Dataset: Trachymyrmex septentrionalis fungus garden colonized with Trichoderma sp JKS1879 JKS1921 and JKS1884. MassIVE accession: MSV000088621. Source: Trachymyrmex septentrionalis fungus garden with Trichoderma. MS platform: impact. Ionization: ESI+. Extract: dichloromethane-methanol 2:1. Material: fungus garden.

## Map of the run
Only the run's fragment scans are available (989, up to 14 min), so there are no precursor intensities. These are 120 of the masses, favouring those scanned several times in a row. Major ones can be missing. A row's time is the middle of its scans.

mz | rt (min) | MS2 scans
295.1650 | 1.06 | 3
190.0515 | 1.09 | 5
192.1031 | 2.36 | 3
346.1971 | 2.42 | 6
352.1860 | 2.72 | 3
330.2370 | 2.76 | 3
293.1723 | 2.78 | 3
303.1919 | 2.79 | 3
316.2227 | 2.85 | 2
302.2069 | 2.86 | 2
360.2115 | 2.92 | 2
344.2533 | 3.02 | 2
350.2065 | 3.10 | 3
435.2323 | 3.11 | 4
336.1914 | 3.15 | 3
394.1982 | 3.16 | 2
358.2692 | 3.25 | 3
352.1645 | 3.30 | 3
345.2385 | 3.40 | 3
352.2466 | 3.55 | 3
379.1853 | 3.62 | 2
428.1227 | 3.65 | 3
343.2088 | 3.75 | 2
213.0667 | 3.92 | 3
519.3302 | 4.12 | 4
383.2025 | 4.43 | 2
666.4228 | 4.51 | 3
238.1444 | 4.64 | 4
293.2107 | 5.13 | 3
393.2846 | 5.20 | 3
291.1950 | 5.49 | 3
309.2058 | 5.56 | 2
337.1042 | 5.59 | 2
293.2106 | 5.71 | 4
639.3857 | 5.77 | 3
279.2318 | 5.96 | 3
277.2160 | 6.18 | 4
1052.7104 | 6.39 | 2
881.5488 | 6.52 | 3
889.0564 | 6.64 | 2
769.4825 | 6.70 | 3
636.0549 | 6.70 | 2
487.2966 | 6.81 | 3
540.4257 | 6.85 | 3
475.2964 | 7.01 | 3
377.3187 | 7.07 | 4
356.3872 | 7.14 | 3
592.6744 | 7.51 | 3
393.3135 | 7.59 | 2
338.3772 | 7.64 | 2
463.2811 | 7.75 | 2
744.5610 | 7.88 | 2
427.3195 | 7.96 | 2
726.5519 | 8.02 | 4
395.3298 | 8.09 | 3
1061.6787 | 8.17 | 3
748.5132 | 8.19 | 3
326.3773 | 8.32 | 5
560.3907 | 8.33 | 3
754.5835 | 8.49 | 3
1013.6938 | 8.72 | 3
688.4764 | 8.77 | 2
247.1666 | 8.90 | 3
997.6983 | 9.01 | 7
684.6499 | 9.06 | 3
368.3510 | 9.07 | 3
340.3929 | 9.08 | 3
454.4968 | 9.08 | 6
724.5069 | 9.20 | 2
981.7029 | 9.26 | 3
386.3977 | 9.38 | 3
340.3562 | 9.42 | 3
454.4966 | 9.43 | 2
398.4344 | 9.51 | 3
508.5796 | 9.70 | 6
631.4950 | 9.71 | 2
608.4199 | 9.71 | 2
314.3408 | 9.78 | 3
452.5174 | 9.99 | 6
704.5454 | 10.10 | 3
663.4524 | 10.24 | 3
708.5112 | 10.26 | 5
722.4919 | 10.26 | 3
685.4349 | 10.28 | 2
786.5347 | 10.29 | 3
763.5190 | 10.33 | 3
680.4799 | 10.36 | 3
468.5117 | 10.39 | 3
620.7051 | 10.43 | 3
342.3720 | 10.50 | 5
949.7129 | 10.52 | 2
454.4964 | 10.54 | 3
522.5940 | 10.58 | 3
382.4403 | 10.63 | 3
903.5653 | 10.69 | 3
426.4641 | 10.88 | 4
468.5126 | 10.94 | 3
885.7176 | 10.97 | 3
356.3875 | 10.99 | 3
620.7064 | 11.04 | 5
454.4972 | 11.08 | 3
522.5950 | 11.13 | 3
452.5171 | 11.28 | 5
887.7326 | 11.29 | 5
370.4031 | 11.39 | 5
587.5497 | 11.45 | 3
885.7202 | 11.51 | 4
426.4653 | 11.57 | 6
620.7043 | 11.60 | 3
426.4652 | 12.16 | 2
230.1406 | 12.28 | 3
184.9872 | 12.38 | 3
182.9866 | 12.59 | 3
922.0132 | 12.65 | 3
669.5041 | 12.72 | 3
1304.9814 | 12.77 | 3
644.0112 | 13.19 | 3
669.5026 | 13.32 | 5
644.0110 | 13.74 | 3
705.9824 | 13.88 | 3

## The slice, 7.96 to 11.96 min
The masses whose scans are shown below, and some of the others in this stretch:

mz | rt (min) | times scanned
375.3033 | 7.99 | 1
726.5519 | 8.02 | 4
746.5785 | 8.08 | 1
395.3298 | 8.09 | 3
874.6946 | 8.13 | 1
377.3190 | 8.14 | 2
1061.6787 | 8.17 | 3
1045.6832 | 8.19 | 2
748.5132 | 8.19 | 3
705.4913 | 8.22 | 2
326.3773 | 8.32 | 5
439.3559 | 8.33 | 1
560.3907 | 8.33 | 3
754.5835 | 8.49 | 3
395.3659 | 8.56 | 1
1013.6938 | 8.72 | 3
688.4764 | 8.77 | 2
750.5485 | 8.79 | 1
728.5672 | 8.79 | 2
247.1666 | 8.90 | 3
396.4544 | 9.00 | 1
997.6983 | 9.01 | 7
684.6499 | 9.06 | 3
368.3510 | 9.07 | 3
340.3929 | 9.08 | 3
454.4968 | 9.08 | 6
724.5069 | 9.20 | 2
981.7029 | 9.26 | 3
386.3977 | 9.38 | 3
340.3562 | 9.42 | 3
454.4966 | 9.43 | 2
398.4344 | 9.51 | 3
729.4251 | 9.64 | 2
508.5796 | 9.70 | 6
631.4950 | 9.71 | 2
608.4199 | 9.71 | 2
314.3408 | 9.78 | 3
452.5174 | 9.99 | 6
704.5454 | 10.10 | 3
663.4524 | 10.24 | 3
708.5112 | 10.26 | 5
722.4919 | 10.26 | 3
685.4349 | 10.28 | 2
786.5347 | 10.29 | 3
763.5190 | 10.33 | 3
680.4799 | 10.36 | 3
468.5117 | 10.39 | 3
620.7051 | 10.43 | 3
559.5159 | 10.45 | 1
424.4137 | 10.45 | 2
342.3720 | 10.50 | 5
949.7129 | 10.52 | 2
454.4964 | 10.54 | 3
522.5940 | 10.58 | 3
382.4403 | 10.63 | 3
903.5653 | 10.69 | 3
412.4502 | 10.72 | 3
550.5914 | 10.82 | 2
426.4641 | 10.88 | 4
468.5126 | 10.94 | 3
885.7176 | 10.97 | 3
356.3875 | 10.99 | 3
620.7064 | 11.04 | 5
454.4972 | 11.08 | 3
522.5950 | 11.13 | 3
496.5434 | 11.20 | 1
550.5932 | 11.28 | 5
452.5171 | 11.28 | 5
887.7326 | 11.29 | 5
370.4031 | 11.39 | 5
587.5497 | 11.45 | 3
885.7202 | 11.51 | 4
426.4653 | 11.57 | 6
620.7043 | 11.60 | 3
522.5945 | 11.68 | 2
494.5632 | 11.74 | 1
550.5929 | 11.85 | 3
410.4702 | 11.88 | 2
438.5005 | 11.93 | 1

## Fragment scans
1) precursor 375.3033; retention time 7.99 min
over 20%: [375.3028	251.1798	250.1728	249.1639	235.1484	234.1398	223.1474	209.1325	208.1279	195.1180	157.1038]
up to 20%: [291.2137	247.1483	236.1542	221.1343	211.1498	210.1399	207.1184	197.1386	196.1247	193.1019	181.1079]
Ranked ion formulas (unconfirmed): C28H39+, score 0.72; C20H43N2O2S+, score 0.09. Assuming C28H39+: assigned product ions: 291.2137 C22H27+, 251.1798 C19H23+, 249.1639 C19H21+, 247.1483 C19H19+, 235.1484 C18H19+, 221.1343 C17H17+, 211.1498 C16H19+, 209.1325 C16H17+, 207.1184 C16H15+, 195.1180 C15H15+, 193.1019 C15H13+.

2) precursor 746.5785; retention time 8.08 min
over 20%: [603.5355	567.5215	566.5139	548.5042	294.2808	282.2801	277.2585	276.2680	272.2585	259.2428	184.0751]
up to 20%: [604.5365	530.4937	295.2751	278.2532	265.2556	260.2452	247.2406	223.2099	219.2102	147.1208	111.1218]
Not annotated.

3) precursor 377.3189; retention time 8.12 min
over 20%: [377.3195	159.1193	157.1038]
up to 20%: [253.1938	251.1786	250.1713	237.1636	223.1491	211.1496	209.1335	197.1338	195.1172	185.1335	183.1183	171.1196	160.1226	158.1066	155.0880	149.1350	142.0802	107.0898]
Tentative composition C28H41+. This ion alone may not settle the call. Some main peaks are unassigned, so the spectrum may be mixed.

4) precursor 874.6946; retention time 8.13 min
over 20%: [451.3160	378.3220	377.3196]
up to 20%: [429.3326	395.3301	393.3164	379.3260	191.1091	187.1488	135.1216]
Tentative composition C56H92NO6+. Confidence 0.53.
Peak assignments: 395.3301 C28H43O+; 393.3164 C28H41O+; 377.3196 C28H41+; 191.1091 C12H15O2+; 187.1488 C14H19+

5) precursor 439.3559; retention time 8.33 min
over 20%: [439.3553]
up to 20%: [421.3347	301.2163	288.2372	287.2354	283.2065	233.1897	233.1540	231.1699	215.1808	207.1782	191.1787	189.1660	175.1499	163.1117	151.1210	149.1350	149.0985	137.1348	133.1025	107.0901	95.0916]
By mass alone: 133.1025 C10H13+.

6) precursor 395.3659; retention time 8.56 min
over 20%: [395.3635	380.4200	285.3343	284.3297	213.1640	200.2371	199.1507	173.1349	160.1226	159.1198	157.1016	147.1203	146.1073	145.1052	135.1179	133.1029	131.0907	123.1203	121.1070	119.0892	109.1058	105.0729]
By mass alone: 157.1016 C12H13+, 135.1179 C10H15+, 133.1029 C10H13+.

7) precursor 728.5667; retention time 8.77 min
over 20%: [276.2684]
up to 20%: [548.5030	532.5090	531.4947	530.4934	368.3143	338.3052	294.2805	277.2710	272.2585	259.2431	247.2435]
[M+H]+ of HexCer 35:2;O3, C41H77NO9. Confidence 0.96.
Peak assignments: 548.5030 C35H66NO3+; 532.5090 C35H66NO2+; 338.3052 C21H40NO2+; 294.2805 C19H36NO+; 276.2684 C19H34N+; 272.2585 C16H34NO2+; 259.2431 C19H31+; 247.2435 C18H31+

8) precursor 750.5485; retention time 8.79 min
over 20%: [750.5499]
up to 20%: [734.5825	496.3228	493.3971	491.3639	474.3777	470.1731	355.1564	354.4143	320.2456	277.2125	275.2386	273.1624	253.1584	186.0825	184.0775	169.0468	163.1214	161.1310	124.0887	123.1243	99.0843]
Appears at about the same time as scan 7, and together they fit one molecule, C41H77NO9, as [M+H]+ there and [M+Na]+ here. That would make the ion C41H77NNaO9+.

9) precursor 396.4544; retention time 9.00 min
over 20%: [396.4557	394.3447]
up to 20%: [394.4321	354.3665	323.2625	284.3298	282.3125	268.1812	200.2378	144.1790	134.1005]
Tentative composition C27H58N+. A better scan would help confirm this.

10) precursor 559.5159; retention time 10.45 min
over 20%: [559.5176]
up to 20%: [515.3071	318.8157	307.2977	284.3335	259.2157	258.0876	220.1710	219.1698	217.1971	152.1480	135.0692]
The ion is C34H68N2NaO2+. This ion alone may not settle the call.

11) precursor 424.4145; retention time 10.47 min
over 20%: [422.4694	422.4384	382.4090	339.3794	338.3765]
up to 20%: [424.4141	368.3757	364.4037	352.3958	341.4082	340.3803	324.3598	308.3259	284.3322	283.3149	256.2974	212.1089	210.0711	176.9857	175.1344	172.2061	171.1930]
Tentative composition C27H54NO2+.

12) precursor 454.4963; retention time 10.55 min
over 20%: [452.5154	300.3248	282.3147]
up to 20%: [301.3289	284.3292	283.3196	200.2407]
Tentative composition C30H64NO+. A better scan would help confirm this.

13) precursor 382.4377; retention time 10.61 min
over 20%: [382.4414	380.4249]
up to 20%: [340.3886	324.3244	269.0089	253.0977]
Tentative composition C26H56N+.

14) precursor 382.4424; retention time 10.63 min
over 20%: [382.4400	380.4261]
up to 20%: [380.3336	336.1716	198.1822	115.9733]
The ion is C26H56N+. A better scan would help confirm this.

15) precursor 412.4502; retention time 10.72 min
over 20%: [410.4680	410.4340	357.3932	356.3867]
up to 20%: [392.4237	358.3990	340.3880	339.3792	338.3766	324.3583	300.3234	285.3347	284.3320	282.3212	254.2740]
Tentative composition C27H58NO+. A better scan would help confirm this.

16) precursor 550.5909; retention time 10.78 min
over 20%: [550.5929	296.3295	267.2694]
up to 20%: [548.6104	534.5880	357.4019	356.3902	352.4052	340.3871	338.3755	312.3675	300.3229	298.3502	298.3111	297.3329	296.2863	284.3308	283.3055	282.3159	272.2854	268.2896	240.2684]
Tentative composition C37H76NO+. A better scan would help confirm this. Confidence 0.73.
Peak assignments: 550.5929 C37H76NO+ (precursor); 356.3902 C23H50NO+; 298.3502 C20H44N+; 298.3111 C19H40NO+; 284.3308 C19H42N+; 282.3159 C19H40N+; 267.2694 C18H35O+; 240.2684 C16H34N+

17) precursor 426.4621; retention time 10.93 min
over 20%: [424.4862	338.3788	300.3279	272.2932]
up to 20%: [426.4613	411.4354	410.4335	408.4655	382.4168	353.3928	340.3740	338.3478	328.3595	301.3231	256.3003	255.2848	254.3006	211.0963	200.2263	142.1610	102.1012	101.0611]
By mass alone: 142.1610 C9H20N+, 101.0611 C5H9O2+.

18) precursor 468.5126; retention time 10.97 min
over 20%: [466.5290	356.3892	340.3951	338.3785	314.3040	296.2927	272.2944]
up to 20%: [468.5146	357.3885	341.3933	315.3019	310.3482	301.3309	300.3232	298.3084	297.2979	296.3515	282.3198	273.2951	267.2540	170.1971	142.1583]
The ion is C31H66NO+. Confidence 0.96. Likely class: Organonitrogen compounds. A better scan would help confirm this.
Peak assignments: 468.5146 C31H66NO+ (precursor); 356.3892 C23H50NO+; 340.3951 C23H50N+; 338.3785 C23H48N+; 310.3482 C21H44N+; 272.2944 C17H38NO+

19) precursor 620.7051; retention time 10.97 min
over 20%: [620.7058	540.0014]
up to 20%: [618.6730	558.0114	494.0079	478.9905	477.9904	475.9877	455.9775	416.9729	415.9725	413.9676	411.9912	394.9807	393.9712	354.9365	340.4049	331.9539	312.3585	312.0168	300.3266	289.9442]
Likely inorganic or metal-containing ion. A better scan would help confirm this. Confidence 0.78.

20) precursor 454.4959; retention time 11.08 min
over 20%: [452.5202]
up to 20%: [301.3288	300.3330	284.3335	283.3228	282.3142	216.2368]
Tentative composition C30H64NO+. A better scan would help confirm this. Some main peaks are unassigned, so the spectrum may be mixed.

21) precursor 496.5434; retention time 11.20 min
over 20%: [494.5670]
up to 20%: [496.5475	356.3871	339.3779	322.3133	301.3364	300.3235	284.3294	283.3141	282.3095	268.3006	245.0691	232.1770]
Tentative composition C33H70NO+. A better scan would help confirm this. Some main peaks are unassigned, so the spectrum may be mixed.

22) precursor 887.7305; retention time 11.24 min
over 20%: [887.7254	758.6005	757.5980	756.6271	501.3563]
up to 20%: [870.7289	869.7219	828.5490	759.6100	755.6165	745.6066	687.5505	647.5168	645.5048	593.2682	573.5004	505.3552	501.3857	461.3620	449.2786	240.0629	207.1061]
Tentative composition C55H99O8+.
Peak assignments: 870.7289 C55H98O7+•; 869.7219 C55H97O7+; 757.5980 C47H81O7+; 756.6271 C48H84O6+•; 745.6066 C46H81O7+; 505.3552 C30H49O6+; 501.3563 C31H49O5+; 461.3620 C29H49O4+; 240.0629 C11H12O6+•

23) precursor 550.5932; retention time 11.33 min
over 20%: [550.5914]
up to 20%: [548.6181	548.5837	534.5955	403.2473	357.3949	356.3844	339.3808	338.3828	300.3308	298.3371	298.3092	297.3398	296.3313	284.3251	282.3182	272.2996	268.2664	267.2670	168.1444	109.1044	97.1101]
Tentative composition C37H76NO+. A better scan would help confirm this.

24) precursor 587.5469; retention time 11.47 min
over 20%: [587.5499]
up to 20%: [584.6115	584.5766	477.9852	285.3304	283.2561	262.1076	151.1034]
The ion is C36H72N2NaO2+. This ion alone may not settle the call.

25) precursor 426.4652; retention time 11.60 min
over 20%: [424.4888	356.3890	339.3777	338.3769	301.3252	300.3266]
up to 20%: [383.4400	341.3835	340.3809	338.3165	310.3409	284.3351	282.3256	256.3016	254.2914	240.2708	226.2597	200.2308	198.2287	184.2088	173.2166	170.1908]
Tentative composition C28H60NO+. A better scan would help confirm this.

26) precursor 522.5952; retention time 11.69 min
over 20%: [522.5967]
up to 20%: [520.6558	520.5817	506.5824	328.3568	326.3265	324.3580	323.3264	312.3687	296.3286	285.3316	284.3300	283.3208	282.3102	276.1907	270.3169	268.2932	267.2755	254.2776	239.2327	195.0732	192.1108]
The ion is C36H76N+.

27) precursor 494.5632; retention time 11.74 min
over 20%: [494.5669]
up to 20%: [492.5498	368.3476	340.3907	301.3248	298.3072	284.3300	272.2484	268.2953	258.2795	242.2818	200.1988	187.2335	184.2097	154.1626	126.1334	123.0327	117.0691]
Tentative composition C34H72N+. A better scan would help confirm this.

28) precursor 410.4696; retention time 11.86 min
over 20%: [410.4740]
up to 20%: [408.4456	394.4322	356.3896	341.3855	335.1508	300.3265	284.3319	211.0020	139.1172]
The ion is C28H60N+. A better scan would help confirm this.

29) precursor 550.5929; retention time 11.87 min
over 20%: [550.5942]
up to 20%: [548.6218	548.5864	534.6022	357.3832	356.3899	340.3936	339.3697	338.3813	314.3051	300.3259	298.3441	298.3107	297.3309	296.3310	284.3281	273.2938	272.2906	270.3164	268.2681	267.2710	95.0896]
Tentative composition C37H76NO+. A better scan would help confirm this. Confidence 0.81.
Peak assignments: 550.5942 C37H76NO+ (precursor); 356.3899 C23H50NO+; 340.3936 C23H50N+; 338.3813 C23H48N+; 300.3259 C19H42NO+; 298.3107 C19H40NO+; 296.3310 C20H42N+; 270.3164 C18H40N+; 267.2710 C18H35O+

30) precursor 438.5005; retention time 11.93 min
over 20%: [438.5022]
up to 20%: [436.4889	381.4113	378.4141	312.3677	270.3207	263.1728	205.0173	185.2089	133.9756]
Tentative composition C30H64N+. A better scan would help confirm this.

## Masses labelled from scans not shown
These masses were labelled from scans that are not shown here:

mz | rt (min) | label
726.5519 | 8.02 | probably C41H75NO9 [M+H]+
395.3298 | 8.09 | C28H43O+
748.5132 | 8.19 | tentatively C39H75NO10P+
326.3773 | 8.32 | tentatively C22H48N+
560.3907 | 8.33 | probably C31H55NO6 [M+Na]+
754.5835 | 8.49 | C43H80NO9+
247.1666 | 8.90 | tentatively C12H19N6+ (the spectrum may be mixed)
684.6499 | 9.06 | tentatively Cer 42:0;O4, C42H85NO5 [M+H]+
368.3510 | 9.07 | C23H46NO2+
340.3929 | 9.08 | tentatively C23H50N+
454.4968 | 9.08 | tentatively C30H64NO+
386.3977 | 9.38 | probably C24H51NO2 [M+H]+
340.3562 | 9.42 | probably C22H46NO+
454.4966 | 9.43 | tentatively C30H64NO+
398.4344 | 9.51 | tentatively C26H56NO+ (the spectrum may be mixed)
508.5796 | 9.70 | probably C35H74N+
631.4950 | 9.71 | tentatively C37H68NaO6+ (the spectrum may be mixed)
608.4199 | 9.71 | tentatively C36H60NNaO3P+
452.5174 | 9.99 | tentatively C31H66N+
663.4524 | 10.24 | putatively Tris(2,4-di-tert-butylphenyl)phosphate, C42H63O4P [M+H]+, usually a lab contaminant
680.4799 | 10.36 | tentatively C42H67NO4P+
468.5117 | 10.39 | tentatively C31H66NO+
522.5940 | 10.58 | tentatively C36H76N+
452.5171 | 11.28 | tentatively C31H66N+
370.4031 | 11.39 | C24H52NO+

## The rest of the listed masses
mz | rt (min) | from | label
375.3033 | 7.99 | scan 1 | no label
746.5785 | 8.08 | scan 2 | no label
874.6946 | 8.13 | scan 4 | tentatively C56H92NO6+
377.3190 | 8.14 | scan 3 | tentatively C28H41+ (the spectrum may be mixed)
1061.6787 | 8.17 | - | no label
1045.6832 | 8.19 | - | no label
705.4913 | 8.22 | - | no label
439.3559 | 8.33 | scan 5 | no label
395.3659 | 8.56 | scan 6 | no label
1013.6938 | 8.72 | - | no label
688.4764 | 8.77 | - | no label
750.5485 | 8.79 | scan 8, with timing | probably [M+Na]+ of the molecule that gives 728.5672 (HexCer 35:2;O3)
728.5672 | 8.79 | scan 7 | HexCer 35:2;O3, C41H77NO9 [M+H]+
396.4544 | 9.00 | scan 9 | tentatively C27H58N+
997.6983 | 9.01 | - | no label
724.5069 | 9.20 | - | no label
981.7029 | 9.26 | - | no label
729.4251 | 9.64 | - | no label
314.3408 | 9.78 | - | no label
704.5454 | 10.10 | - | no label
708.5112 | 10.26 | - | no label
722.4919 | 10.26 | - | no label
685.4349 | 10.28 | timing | probably [M+Na]+ of the molecule that gives 663.4524 (putatively Tris(2,4-di-tert-butylphenyl)phosphate), usually a lab contaminant
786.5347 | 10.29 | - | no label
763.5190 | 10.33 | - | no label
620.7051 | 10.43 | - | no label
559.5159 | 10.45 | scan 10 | probably C34H68N2NaO2+
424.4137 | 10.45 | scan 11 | tentatively C27H54NO2+
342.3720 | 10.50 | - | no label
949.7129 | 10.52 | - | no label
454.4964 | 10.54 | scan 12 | tentatively C30H64NO+
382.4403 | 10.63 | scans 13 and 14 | tentatively C26H56N+
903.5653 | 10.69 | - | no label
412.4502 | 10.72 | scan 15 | tentatively C27H58NO+
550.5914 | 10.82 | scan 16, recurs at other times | tentatively C37H76NO+ (perhaps background, or a peak's tail)
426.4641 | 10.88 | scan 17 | no label
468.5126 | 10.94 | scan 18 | probably C31H66NO+
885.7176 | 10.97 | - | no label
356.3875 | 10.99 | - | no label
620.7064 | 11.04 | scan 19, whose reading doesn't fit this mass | no label
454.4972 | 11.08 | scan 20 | tentatively C30H64NO+ (the spectrum may be mixed)
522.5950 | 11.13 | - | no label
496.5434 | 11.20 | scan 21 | tentatively C33H70NO+ (the spectrum may be mixed)
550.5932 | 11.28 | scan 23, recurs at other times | tentatively C37H76NO+ (perhaps background, or a peak's tail)
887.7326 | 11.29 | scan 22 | tentatively C55H99O8+
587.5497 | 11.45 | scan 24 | probably C36H72N2NaO2+
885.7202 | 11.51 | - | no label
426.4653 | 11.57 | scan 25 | tentatively C28H60NO+
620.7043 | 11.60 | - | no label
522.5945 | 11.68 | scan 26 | probably C36H76N+
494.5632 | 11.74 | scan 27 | tentatively C34H72N+
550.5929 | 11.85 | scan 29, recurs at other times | tentatively C37H76NO+ (perhaps background, or a peak's tail)
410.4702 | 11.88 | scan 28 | probably C28H60N+
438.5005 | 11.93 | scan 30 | tentatively C30H64N+

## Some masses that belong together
- At 8.79 min, 2 masses probably come from one molecule, HexCer 35:2;O3 (C41H77NO9): 728.5672 [M+H]+ and 750.5485 [M+Na]+.
- At 10.24 min, 2 masses probably come from one molecule, putatively Tris(2,4-di-tert-butylphenyl)phosphate (C42H63O4P), usually a lab contaminant: 663.4524 [M+H]+ and 685.4349 [M+Na]+.